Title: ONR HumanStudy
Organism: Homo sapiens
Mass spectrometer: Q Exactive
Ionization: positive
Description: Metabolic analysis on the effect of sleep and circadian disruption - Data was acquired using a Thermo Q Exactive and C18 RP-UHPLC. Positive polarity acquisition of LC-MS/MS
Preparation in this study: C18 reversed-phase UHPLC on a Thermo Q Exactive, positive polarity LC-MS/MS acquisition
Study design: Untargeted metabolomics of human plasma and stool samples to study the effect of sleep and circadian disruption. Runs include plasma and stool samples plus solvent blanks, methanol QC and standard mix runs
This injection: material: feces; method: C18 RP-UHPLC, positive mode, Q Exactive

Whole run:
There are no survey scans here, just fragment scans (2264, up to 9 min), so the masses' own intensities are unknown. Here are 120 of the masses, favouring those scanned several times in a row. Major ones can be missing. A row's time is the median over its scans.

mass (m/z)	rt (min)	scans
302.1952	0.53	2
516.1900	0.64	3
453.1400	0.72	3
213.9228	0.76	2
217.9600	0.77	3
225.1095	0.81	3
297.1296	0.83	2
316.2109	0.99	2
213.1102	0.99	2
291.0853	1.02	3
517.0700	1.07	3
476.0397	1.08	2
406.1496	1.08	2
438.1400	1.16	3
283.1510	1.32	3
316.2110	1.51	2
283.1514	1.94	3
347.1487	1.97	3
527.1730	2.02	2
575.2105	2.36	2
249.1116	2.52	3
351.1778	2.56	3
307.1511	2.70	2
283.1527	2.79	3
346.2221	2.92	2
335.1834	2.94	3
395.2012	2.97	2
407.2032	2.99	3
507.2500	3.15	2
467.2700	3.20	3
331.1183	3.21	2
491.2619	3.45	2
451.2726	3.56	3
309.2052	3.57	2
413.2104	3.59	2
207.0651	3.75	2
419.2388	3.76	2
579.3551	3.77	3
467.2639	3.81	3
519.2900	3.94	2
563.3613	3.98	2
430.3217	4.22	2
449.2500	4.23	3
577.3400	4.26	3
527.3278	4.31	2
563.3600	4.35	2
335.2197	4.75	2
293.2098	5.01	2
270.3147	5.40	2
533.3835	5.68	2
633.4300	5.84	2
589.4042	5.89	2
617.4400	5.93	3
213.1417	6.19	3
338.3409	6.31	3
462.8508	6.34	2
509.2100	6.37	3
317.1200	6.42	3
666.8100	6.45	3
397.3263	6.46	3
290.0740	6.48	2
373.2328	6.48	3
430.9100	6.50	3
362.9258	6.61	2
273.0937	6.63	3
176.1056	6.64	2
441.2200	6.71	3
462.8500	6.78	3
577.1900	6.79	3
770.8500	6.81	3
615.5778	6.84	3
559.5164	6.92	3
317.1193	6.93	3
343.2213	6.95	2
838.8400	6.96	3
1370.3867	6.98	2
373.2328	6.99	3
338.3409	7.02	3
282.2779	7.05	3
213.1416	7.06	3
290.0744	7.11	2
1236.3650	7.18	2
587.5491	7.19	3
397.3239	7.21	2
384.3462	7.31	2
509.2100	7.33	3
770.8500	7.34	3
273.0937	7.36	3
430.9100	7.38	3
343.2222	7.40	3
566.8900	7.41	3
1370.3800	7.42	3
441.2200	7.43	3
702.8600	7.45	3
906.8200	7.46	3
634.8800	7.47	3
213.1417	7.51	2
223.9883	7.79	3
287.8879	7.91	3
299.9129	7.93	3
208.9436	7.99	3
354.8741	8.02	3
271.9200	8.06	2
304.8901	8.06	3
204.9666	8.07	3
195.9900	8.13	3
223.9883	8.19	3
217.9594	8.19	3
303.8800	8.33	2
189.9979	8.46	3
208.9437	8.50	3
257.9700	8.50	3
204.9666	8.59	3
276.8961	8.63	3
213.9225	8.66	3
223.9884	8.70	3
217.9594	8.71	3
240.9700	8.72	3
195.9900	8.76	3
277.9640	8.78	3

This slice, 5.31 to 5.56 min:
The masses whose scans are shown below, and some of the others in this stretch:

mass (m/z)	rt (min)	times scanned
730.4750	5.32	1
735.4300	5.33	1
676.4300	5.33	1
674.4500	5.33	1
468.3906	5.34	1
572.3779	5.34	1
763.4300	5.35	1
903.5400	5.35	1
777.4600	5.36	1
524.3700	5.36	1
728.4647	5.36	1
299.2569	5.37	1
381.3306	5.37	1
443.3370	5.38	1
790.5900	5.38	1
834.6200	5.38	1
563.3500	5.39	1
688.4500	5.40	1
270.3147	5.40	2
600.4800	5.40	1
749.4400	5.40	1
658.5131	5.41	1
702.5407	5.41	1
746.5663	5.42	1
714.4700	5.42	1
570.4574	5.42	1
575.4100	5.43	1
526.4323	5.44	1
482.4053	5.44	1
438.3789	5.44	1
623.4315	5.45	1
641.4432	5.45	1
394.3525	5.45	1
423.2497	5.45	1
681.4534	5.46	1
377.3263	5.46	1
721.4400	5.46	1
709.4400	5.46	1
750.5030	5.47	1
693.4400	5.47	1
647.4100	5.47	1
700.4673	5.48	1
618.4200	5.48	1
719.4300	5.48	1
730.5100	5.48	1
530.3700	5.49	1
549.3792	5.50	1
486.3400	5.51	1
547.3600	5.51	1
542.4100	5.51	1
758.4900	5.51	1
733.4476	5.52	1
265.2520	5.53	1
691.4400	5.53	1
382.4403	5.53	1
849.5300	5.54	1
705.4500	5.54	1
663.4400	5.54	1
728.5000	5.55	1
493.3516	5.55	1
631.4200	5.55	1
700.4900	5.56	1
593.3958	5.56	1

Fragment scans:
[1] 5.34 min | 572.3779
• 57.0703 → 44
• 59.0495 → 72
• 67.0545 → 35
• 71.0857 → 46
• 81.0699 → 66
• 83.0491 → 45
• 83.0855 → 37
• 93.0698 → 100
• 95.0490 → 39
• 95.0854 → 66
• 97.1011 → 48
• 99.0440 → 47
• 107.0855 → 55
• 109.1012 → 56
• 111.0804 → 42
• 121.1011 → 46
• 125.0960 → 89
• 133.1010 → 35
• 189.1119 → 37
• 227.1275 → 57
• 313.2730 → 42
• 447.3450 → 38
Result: Low-mass fragments fit 97.1011 C7H13+, 83.0855 C6H11+, 71.0857 C5H11+, 67.0545 C5H7+, 59.0495 C3H7O+, 57.0703 C4H9+. Candidate ion formulas, none certain: C30H54NO9+ 0.17.

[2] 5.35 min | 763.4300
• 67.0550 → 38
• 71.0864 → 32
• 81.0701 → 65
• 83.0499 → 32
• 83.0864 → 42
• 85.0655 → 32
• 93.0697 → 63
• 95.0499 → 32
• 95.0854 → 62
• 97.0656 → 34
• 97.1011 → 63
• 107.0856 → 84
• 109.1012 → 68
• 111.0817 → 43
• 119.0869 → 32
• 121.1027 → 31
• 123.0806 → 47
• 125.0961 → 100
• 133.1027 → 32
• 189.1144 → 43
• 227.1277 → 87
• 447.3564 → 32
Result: Low-mass fragments fit 121.1027 C9H13+, 111.0817 C7H11O+, 97.1011 C7H13+, 83.0864 C6H11+, 81.0701 C6H9+, 71.0864 C5H11+, 67.0550 C5H7+.

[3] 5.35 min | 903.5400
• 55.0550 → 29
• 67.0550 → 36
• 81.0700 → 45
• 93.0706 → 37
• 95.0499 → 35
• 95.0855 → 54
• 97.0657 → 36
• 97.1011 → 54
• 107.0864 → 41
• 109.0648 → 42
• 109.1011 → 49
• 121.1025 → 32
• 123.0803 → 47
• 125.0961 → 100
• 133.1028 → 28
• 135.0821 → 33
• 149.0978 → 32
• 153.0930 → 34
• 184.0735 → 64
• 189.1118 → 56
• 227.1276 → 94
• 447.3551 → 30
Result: Low-mass fragments fit 121.1025 C9H13+, 107.0864 C8H11+, 97.1011 C7H13+, 93.0706 C7H9+, 67.0550 C5H7+, 55.0550 C4H7+.

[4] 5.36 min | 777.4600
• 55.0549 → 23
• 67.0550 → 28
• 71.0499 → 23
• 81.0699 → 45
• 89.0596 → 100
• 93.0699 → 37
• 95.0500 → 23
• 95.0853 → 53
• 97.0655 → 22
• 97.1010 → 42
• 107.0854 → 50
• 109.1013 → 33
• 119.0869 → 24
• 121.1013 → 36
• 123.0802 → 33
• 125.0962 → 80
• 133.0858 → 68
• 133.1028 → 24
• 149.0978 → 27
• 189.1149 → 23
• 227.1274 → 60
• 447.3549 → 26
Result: Low-mass fragments fit 97.1010 C7H13+, 89.0596 C4H9O2+, 67.0550 C5H7+, 55.0549 C4H7+. Often a marker: 89.0596 (polyethylene glycol unit); isomers are possible.

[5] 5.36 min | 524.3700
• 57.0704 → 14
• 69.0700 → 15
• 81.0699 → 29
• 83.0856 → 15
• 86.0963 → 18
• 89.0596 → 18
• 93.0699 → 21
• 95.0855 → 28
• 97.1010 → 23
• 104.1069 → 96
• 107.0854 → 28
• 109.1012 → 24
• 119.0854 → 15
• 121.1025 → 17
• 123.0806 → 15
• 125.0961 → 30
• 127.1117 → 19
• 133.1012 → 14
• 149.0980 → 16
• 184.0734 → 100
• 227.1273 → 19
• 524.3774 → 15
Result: Fragments are those of a lysophosphatidylcholine. Mass fits LPC 18:0, C26H54NO7P, as [M+H]+.
Annotated peaks: 57.0704 C4H9+ | 69.0700 C5H9+ | 81.0699 C6H9+ | 83.0856 C6H11+ | 86.0963 C5H12N+ | 93.0699 C7H9+ | 95.0855 C7H11+ | 97.1010 C7H13+ | 104.1069 C5H14NO+ | 107.0854 C8H11+ | 109.1012 C8H13+ | 119.0854 C9H11+ | 121.1025 C9H13+ | 127.1117 C8H15O+ | 133.1012 C10H13+ | 184.0734 C5H15NO4P+ | 227.1273 C12H19O4+

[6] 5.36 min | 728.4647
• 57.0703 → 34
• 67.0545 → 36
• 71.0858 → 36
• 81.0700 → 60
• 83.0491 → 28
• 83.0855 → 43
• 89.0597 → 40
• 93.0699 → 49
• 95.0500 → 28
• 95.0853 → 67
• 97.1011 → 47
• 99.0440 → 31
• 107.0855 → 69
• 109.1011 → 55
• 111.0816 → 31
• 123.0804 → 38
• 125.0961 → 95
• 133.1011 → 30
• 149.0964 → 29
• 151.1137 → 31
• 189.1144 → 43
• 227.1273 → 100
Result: Ion formula probably C38H66NO12+.
Annotated peaks: 57.0703 C4H9+ | 67.0545 C5H7+ | 71.0858 C5H11+ | 81.0700 C6H9+ | 83.0491 C5H7O+ | 83.0855 C6H11+ | 89.0597 C4H9O2+ | 93.0699 C7H9+ | 95.0500 C6H7O+ | 95.0853 C7H11+ | 97.1011 C7H13+ | 99.0440 C5H7O2+ | 107.0855 C8H11+ | 109.1011 C8H13+ | 111.0816 C7H11O+ | 133.1011 C10H13+ | 149.0964 C10H13O+ | 227.1273 C12H19O4+

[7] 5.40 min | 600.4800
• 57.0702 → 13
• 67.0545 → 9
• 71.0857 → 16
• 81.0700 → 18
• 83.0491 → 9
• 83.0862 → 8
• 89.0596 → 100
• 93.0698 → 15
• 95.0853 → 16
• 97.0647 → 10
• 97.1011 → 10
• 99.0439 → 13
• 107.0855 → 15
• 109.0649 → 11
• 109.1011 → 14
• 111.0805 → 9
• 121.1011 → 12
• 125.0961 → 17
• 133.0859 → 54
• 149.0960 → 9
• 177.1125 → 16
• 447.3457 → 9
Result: Low-mass fragments fit 97.1011 C7H13+, 89.0596 C4H9O2+, 83.0862 C6H11+, 71.0857 C5H11+, 67.0545 C5H7+, 57.0702 C4H9+. Often a marker: 89.0596 (polyethylene glycol unit); isomers are possible. Candidate ion formulas, none certain: C34H66NO7+ 0.28.

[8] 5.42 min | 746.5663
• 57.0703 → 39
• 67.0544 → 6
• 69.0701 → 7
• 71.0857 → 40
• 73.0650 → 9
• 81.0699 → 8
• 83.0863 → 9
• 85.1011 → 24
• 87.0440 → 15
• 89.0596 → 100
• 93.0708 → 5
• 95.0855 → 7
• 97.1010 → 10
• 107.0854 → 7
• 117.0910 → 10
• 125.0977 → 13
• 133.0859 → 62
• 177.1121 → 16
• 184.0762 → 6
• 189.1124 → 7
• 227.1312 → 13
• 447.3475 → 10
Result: Ion C37H80NO13+, likely [M+NH4]+ of C37H76O13; structure open. Class: Organooxygen compounds.
Annotated peaks: 57.0703 C4H9+ | 67.0544 C5H7+ | 69.0701 C5H9+ | 71.0857 C5H11+ | 73.0650 C4H9O+ | 81.0699 C6H9+ | 83.0863 C6H11+ | 85.1011 C6H13+ | 87.0440 C4H7O2+ | 89.0596 C4H9O2+ | 93.0708 C7H9+ | 95.0855 C7H11+ | 97.1010 C7H13+ | 107.0854 C8H11+ | 117.0910 C6H13O2+ | 133.0859 C6H13O3+ | 177.1121 C8H17O4+ | 184.0762 C12H10NO+ | 189.1124 C9H17O4+

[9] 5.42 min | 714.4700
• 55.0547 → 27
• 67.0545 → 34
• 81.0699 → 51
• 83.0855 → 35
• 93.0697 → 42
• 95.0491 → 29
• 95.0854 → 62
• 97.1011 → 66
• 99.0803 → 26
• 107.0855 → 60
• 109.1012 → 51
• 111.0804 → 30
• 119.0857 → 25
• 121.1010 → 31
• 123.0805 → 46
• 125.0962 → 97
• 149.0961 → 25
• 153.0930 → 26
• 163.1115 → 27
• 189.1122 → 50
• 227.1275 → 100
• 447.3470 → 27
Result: Low-mass fragments fit 119.0857 C9H11+, 97.1011 C7H13+, 83.0855 C6H11+, 67.0545 C5H7+, 55.0547 C4H7+.

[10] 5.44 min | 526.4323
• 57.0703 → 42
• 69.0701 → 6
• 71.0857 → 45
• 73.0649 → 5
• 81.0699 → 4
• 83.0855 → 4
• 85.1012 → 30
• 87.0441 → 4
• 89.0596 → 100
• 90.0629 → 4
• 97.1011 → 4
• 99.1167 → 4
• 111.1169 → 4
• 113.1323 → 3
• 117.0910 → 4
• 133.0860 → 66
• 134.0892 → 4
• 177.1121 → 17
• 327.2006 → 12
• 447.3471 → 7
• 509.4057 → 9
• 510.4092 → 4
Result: Ion C27H60NO8+, likely [M+NH4]+ of C27H56O8; structure open. Class: Organooxygen compounds. A better scan would help confirm this.
Possible structures for C27H56O8 [M+NH4]+ (probability): CCCCCCCCCCCCCOCCOCCOCCOCCOCCOCCOCCO: 0.29 | CC(C)CCCCCCCCCCOCCOCCOCCOCCOCCOCCOCCO: 0.07 | other: 0.64
Annotated peaks: 57.0703 C4H9+ | 69.0701 C5H9+ | 71.0857 C5H11+ | 73.0649 C4H9O+ | 81.0699 C6H9+ | 83.0855 C6H11+ | 85.1012 C6H13+ | 99.1167 C7H15+ | 111.1169 C8H15+ | 117.0910 C6H13O2+ | 327.2006 C14H31O8+ | 509.4057 C27H57O8+

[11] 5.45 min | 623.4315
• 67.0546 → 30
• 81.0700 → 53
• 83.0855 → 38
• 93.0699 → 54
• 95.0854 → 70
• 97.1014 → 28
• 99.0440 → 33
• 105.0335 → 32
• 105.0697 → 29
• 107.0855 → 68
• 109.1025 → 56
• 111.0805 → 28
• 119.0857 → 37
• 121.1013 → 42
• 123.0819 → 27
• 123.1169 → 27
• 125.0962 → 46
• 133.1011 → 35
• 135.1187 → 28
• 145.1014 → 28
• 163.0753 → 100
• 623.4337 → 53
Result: Low-mass fragments fit 145.1014 C11H13+, 121.1013 C9H13+, 119.0857 C9H11+, 109.1025 C8H13+, 97.1014 C7H13+, 83.0855 C6H11+, 67.0546 C5H7+.

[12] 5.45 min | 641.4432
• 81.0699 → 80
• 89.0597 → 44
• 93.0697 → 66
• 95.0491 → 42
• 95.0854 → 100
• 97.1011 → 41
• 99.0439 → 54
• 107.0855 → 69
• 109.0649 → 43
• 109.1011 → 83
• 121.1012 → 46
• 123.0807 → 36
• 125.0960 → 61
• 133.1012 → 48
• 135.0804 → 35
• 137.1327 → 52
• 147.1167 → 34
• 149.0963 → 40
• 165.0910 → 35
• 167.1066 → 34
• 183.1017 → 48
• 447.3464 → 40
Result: Low-mass fragments fit 137.1327 C10H17+, 97.1011 C7H13+, 89.0597 C4H9O2+. Often a marker: 89.0597 (polyethylene glycol unit); isomers are possible. Candidate ion formulas, none certain: C32H65O12+ 0.10.

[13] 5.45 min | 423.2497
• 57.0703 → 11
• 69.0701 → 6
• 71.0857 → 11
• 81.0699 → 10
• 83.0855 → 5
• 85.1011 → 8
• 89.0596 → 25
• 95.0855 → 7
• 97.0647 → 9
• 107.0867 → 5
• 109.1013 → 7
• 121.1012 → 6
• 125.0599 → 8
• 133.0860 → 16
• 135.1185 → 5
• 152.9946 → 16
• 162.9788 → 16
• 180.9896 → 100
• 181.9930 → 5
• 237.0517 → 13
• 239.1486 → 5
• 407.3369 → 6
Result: Ion C20H40O7P+, likely [M+H]+ of C20H39O7P; structure open.
Possible structures for C20H39O7P [M+H]+ (probability): dibutyl 2-dibutoxyphosphorylbutanedioate, CCCCOC(=O)CC(C(=O)OCCCC)P(=O)(OCCCC)OCCCC: 0.53 | other: 0.47
Annotated peaks: 57.0703 C4H9+ | 69.0701 C5H9+ | 71.0857 C5H11+ | 81.0699 C6H9+ | 83.0855 C6H11+ | 85.1011 C6H13+ | 89.0596 C4H9O2+ | 95.0855 C7H11+ | 97.0647 C6H9O+ | 107.0867 C8H11+ | 109.1013 C8H13+ | 121.1012 C9H13+ | 125.0599 C7H9O2+ | 133.0860 C6H13O3+ | 135.1185 C10H15+ | 152.9946 C3H6O5P+ | 162.9788 C4H4O5P+ | 180.9896 C4H6O6P+ | 237.0517 C8H14O6P+

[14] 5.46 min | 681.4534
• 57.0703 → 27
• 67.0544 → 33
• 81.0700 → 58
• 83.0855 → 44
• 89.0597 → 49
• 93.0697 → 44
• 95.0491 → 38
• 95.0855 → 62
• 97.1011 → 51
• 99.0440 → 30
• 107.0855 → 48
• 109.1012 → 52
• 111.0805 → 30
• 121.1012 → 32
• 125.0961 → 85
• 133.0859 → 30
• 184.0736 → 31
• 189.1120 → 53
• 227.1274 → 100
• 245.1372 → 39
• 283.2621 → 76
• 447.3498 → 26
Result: Low-mass fragments fit 97.1011 C7H13+, 89.0597 C4H9O2+, 83.0855 C6H11+, 67.0544 C5H7+, 57.0703 C4H9+. Often a marker: 89.0597 (polyethylene glycol unit); isomers are possible. Candidate ion formulas, none certain: C38H65O10+ 0.11.

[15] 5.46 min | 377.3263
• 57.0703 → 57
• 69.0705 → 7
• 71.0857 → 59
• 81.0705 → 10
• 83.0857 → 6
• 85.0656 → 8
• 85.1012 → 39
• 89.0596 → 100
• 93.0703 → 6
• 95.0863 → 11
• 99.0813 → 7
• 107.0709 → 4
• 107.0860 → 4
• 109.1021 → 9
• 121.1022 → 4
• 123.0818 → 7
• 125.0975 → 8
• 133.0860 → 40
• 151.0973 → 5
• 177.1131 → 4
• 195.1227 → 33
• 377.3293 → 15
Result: Tentatively 2-[2-[2-(2-tridecoxyethoxy)ethoxy]ethoxy]ethanol, CCCCCCCCCCCCCOCCOCCOCCOCCO or a related isomer (C21H44O5, [M+H]+). Class: Organooxygen compounds.
Annotated peaks: 57.0703 C4H9+ | 69.0705 C5H9+ | 71.0857 C5H11+ | 81.0705 C6H9+ | 83.0857 C6H11+ | 85.0656 C5H9O+ | 85.1012 C6H13+ | 93.0703 C7H9+ | 95.0863 C7H11+ | 99.0813 C6H11O+ | 107.0860 C8H11+ | 109.1021 C8H13+ | 151.0973 C6H15O4+ | 195.1227 C8H19O5+ | 377.3293 C21H45O5+ (precursor)

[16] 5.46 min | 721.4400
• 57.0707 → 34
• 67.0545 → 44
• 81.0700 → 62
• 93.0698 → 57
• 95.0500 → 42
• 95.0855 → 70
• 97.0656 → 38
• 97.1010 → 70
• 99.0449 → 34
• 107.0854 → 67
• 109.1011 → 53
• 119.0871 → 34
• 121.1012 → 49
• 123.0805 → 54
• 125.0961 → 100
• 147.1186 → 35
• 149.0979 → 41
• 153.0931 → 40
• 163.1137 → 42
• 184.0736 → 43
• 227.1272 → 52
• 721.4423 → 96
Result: Low-mass fragments fit 97.1010 C7H13+, 67.0545 C5H7+, 57.0707 C4H9+.

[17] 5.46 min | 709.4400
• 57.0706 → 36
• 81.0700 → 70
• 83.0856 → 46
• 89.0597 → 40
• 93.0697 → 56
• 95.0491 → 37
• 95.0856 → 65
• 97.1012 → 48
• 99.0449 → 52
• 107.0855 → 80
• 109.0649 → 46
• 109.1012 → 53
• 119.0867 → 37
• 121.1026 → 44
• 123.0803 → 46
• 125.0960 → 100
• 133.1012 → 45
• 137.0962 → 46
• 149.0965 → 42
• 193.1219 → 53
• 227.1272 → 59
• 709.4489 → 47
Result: Low-mass fragments fit 121.1026 C9H13+, 97.1012 C7H13+, 89.0597 C4H9O2+, 83.0856 C6H11+, 57.0706 C4H9+. Often a marker: 89.0597 (polyethylene glycol unit); isomers are possible.

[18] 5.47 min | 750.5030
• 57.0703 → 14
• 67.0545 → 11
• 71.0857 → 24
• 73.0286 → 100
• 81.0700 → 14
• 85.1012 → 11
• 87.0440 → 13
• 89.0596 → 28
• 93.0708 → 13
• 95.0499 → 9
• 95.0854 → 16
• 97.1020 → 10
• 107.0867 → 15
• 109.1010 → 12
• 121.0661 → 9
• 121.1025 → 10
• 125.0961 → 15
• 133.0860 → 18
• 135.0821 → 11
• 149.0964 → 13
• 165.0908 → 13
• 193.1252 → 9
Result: Ion formula probably C42H73NO8P+. A better scan would help confirm this.
Annotated peaks: 57.0703 C4H9+ | 67.0545 C5H7+ | 71.0857 C5H11+ | 73.0286 C3H5O2+ | 81.0700 C6H9+ | 85.1012 C6H13+ | 87.0440 C4H7O2+ | 93.0708 C7H9+ | 95.0499 C6H7O+ | 95.0854 C7H11+ | 97.1020 C7H13+ | 107.0867 C8H11+ | 109.1010 C8H13+ | 121.0661 C8H9O+ | 121.1025 C9H13+ | 149.0964 C10H13O+ | 165.0908 C10H13O2+

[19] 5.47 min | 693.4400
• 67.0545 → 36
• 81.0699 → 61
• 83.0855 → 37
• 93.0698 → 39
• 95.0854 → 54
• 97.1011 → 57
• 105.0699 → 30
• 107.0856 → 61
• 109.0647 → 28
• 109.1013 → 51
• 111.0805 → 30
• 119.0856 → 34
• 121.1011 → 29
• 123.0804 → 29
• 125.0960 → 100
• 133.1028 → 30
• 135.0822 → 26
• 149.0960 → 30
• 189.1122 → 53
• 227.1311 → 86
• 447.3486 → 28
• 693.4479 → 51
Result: Low-mass fragments fit 109.1013 C8H13+, 97.1011 C7H13+, 83.0855 C6H11+, 67.0545 C5H7+.

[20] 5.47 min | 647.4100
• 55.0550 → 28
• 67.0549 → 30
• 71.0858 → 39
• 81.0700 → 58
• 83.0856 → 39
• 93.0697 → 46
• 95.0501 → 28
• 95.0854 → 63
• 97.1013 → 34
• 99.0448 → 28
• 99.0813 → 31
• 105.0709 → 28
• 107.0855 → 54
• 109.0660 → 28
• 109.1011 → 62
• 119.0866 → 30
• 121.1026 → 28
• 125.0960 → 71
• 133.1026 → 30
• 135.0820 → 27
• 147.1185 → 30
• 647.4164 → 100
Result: Ion formula probably C35H60NaO9+. Another ion of the same compound would help confirm this.
Annotated peaks: 55.0550 C4H7+ | 67.0549 C5H7+ | 71.0858 C5H11+ | 81.0700 C6H9+ | 83.0856 C6H11+ | 93.0697 C7H9+ | 95.0501 C6H7O+ | 95.0854 C7H11+ | 97.1013 C7H13+ | 99.0448 C5H7O2+ | 99.0813 C6H11O+ | 105.0709 C8H9+ | 107.0855 C8H11+ | 109.0660 C7H9O+ | 109.1011 C8H13+ | 119.0866 C9H11+ | 121.1026 C9H13+ | 133.1026 C10H13+ | 135.0820 C9H11O+ | 647.4164 C35H60NaO9+ (precursor)

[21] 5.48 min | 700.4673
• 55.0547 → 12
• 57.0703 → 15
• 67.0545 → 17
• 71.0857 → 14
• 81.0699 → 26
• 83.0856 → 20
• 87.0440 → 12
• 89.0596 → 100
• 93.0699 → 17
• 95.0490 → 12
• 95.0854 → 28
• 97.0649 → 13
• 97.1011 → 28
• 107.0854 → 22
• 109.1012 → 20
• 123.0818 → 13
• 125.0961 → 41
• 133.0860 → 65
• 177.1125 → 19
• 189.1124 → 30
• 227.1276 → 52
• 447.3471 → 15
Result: Low-mass fragments fit 97.1011 C7H13+, 89.0596 C4H9O2+, 87.0440 C4H7O2+, 83.0856 C6H11+, 71.0857 C5H11+, 67.0545 C5H7+, 57.0703 C4H9+, 55.0547 C4H7+. Often a marker: 89.0596 (polyethylene glycol unit); isomers are possible.

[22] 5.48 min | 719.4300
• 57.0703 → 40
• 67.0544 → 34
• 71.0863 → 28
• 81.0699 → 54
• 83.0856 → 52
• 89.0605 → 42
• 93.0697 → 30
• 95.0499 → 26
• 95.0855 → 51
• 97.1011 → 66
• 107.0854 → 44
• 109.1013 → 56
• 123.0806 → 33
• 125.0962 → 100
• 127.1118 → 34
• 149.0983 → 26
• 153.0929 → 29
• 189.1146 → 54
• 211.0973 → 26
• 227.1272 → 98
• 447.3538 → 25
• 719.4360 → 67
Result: Low-mass fragments fit 97.1011 C7H13+, 89.0605 C4H9O2+, 83.0856 C6H11+, 71.0863 C5H11+, 67.0544 C5H7+, 57.0703 C4H9+. Often a marker: 89.0605 (polyethylene glycol unit); isomers are possible.

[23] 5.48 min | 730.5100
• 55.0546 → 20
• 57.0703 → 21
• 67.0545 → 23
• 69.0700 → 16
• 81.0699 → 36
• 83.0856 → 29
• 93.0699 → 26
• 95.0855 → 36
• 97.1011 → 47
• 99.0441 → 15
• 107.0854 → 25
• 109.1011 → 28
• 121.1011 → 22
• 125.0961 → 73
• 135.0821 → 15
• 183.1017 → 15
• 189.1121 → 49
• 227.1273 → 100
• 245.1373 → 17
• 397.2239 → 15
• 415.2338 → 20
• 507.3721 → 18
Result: Ion formula probably C39H72NO11+.
Annotated peaks: 55.0546 C4H7+ | 57.0703 C4H9+ | 67.0545 C5H7+ | 69.0700 C5H9+ | 81.0699 C6H9+ | 83.0856 C6H11+ | 93.0699 C7H9+ | 95.0855 C7H11+ | 97.1011 C7H13+ | 99.0441 C5H7O2+ | 107.0854 C8H11+ | 109.1011 C8H13+ | 121.1011 C9H13+ | 183.1017 C10H15O3+ | 189.1121 C9H17O4+ | 227.1273 C12H19O4+ | 245.1373 C12H21O5+ | 397.2239 C21H33O7+ | 415.2338 C21H35O8+ | 507.3721 C30H51O6+

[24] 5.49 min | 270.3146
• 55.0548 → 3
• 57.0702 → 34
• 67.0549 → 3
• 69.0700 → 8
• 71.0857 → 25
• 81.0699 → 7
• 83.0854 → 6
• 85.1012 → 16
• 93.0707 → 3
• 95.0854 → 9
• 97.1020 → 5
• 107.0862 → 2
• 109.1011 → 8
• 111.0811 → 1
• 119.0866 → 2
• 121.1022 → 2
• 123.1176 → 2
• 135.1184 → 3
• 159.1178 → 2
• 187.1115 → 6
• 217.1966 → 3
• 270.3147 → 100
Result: Ion formula C18H40N+; adduct and structure open. A better scan would help confirm this.
Annotated peaks: 55.0548 C4H7+ | 57.0702 C4H9+ | 69.0700 C5H9+ | 71.0857 C5H11+ | 83.0854 C6H11+ | 85.1012 C6H13+ | 97.1020 C7H13+ | 270.3147 C18H40N+ (precursor)

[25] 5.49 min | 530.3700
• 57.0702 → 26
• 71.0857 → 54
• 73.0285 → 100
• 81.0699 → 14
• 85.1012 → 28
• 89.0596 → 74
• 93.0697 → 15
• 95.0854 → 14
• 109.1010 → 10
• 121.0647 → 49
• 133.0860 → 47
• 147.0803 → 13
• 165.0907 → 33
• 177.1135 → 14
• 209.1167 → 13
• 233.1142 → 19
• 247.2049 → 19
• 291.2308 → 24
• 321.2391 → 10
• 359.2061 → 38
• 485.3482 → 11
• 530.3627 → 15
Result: Tentatively CCCCCCCCc1ccc(OCCOCCOCCOCCOCCOCCOCC=O)cc1 or a related isomer (C28H48O8, [M+NH4]+).
Annotated peaks: 57.0702 C4H9+ | 71.0857 C5H11+ | 73.0285 C3H5O2+ | 81.0699 C6H9+ | 85.1012 C6H13+ | 93.0697 C7H9+ | 95.0854 C7H11+ | 109.1010 C8H13+ | 121.0647 C8H9O+ | 147.0803 C10H11O+ | 165.0907 C10H13O2+ | 209.1167 C12H17O3+ | 247.2049 C17H27O+ | 291.2308 C19H31O2+ | 321.2391 C20H33O3+ | 359.2061 C18H31O7+ | 485.3482 C27H49O7+ | 530.3627 C28H52NO8+ (precursor)

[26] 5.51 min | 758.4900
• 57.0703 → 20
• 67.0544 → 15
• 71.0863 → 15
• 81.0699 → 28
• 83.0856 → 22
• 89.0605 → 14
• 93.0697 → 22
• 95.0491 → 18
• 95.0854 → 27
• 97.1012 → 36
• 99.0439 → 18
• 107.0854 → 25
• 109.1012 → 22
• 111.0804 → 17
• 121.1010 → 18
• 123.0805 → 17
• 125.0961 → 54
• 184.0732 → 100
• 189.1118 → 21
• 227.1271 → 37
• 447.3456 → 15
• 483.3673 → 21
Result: Low-mass fragments fit 97.1012 C7H13+, 89.0605 C4H9O2+, 83.0856 C6H11+, 71.0863 C5H11+, 67.0544 C5H7+, 57.0703 C4H9+.

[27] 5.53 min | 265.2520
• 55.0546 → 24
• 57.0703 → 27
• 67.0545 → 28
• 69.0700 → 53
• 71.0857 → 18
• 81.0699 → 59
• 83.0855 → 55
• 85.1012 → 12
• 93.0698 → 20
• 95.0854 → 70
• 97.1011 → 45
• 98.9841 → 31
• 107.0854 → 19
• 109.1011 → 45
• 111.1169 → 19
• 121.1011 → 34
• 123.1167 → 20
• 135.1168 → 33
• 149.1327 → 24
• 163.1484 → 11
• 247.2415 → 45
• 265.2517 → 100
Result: Ion formula C18H33O+; adduct and structure open. Class: Fatty Acyls.
Annotated peaks: 55.0546 C4H7+ | 57.0703 C4H9+ | 67.0545 C5H7+ | 69.0700 C5H9+ | 71.0857 C5H11+ | 81.0699 C6H9+ | 83.0855 C6H11+ | 85.1012 C6H13+ | 93.0698 C7H9+ | 95.0854 C7H11+ | 97.1011 C7H13+ | 107.0854 C8H11+ | 109.1011 C8H13+ | 111.1169 C8H15+ | 121.1011 C9H13+ | 123.1167 C9H15+ | 135.1168 C10H15+ | 149.1327 C11H17+ | 163.1484 C12H19+ | 247.2415 C18H31+ | 265.2517 C18H33O+ (precursor)

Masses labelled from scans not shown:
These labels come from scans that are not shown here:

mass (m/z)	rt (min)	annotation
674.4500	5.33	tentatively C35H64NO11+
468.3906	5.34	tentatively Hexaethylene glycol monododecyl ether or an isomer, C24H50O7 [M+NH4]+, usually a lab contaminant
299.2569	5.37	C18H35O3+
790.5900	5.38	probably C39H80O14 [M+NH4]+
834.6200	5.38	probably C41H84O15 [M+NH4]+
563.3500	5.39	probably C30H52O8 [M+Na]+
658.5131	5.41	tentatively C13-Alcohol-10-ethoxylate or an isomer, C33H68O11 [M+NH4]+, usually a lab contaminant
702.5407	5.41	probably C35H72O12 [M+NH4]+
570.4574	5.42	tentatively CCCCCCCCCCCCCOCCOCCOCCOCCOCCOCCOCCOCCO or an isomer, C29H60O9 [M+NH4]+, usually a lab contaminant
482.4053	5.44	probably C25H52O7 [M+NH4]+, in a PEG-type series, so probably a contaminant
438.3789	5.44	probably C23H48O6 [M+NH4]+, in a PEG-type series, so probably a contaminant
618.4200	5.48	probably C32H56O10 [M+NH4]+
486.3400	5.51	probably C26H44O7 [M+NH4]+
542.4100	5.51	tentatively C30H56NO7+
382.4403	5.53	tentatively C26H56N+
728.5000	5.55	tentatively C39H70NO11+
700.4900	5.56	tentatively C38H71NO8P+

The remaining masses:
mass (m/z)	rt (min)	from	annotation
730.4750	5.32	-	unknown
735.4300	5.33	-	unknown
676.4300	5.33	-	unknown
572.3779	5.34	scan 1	unknown
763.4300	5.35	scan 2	unknown
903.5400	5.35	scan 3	unknown
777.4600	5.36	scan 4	unknown
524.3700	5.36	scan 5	LPC 18:0, C26H54NO7P [M+H]+
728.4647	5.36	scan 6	tentatively C38H66NO12+
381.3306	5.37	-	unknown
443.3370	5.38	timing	probably [M+Na]+ of the molecule that gives 438.3789 (C23H48O6), in a PEG-type series, so probably a contaminant
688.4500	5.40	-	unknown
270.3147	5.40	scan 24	probably C18H40N+
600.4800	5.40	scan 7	unknown
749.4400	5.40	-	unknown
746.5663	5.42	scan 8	probably C37H76O13 [M+NH4]+
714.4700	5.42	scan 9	unknown
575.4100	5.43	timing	probably [M+Na]+ of the molecule that gives 570.4574 (tentatively CCCCCCCCCCCCCOCCOCCOCCOCCOCCOCCOCCOCCO or an isomer), usually a lab contaminant
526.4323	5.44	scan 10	probably C27H56O8 [M+NH4]+, in a PEG-type series, so probably a contaminant
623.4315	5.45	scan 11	unknown
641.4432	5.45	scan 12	unknown
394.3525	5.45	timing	probably [M+NH4]+ of the molecule that gives 377.3263 (C21H44O5), usually a lab contaminant
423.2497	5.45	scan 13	probably C20H39O7P [M+H]+
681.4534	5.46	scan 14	unknown
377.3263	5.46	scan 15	tentatively 2-[2-[2-(2-tridecoxyethoxy)ethoxy]ethoxy]ethanol or an isomer, C21H44O5 [M+H]+, usually a lab contaminant
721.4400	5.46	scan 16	unknown
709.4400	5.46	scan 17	unknown
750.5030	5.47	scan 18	tentatively C42H73NO8P+
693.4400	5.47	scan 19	unknown
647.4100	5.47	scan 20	tentatively C35H60NaO9+
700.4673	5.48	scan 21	unknown
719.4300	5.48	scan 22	unknown
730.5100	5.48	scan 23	tentatively C39H72NO11+
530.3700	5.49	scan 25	tentatively CCCCCCCCc1ccc(OCCOCCOCCOCCOCCOCCOCC=O)cc1 or an isomer, C28H48O8 [M+NH4]+, usually a lab contaminant
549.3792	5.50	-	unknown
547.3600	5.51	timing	probably [M+K]+ of the molecule that gives 526.4323 (C27H56O8), in a PEG-type series, so probably a contaminant
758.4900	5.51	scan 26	unknown
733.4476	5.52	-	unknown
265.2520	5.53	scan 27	C18H33O+
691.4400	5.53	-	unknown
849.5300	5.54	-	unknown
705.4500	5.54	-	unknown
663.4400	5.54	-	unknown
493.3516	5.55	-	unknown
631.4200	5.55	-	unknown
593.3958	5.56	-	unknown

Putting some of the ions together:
- At 5.42 min, 2 masses probably come from one molecule, tentatively CCCCCCCCCCCCCOCCOCCOCCOCCOCCOCCOCCOCCO or an isomer (C29H60O9), usually a lab contaminant: 570.4574 [M+NH4]+ and 575.4100 [M+Na]+.
- At 5.44 min, 2 masses probably come from one molecule, C27H56O8, in a PEG-type series, so probably a contaminant: 526.4323 [M+NH4]+ and 547.3600 [M+K]+.
- At 5.44 min, 2 masses probably come from one molecule, C23H48O6, in a PEG-type series, so probably a contaminant: 438.3789 [M+NH4]+ and 443.3370 [M+Na]+.
- At 5.46 min, 2 masses probably come from one molecule, tentatively 2-[2-[2-(2-tridecoxyethoxy)ethoxy]ethoxy]ethanol or an isomer (C21H44O5), usually a lab contaminant: 377.3263 [M+H]+ and 394.3525 [M+NH4]+.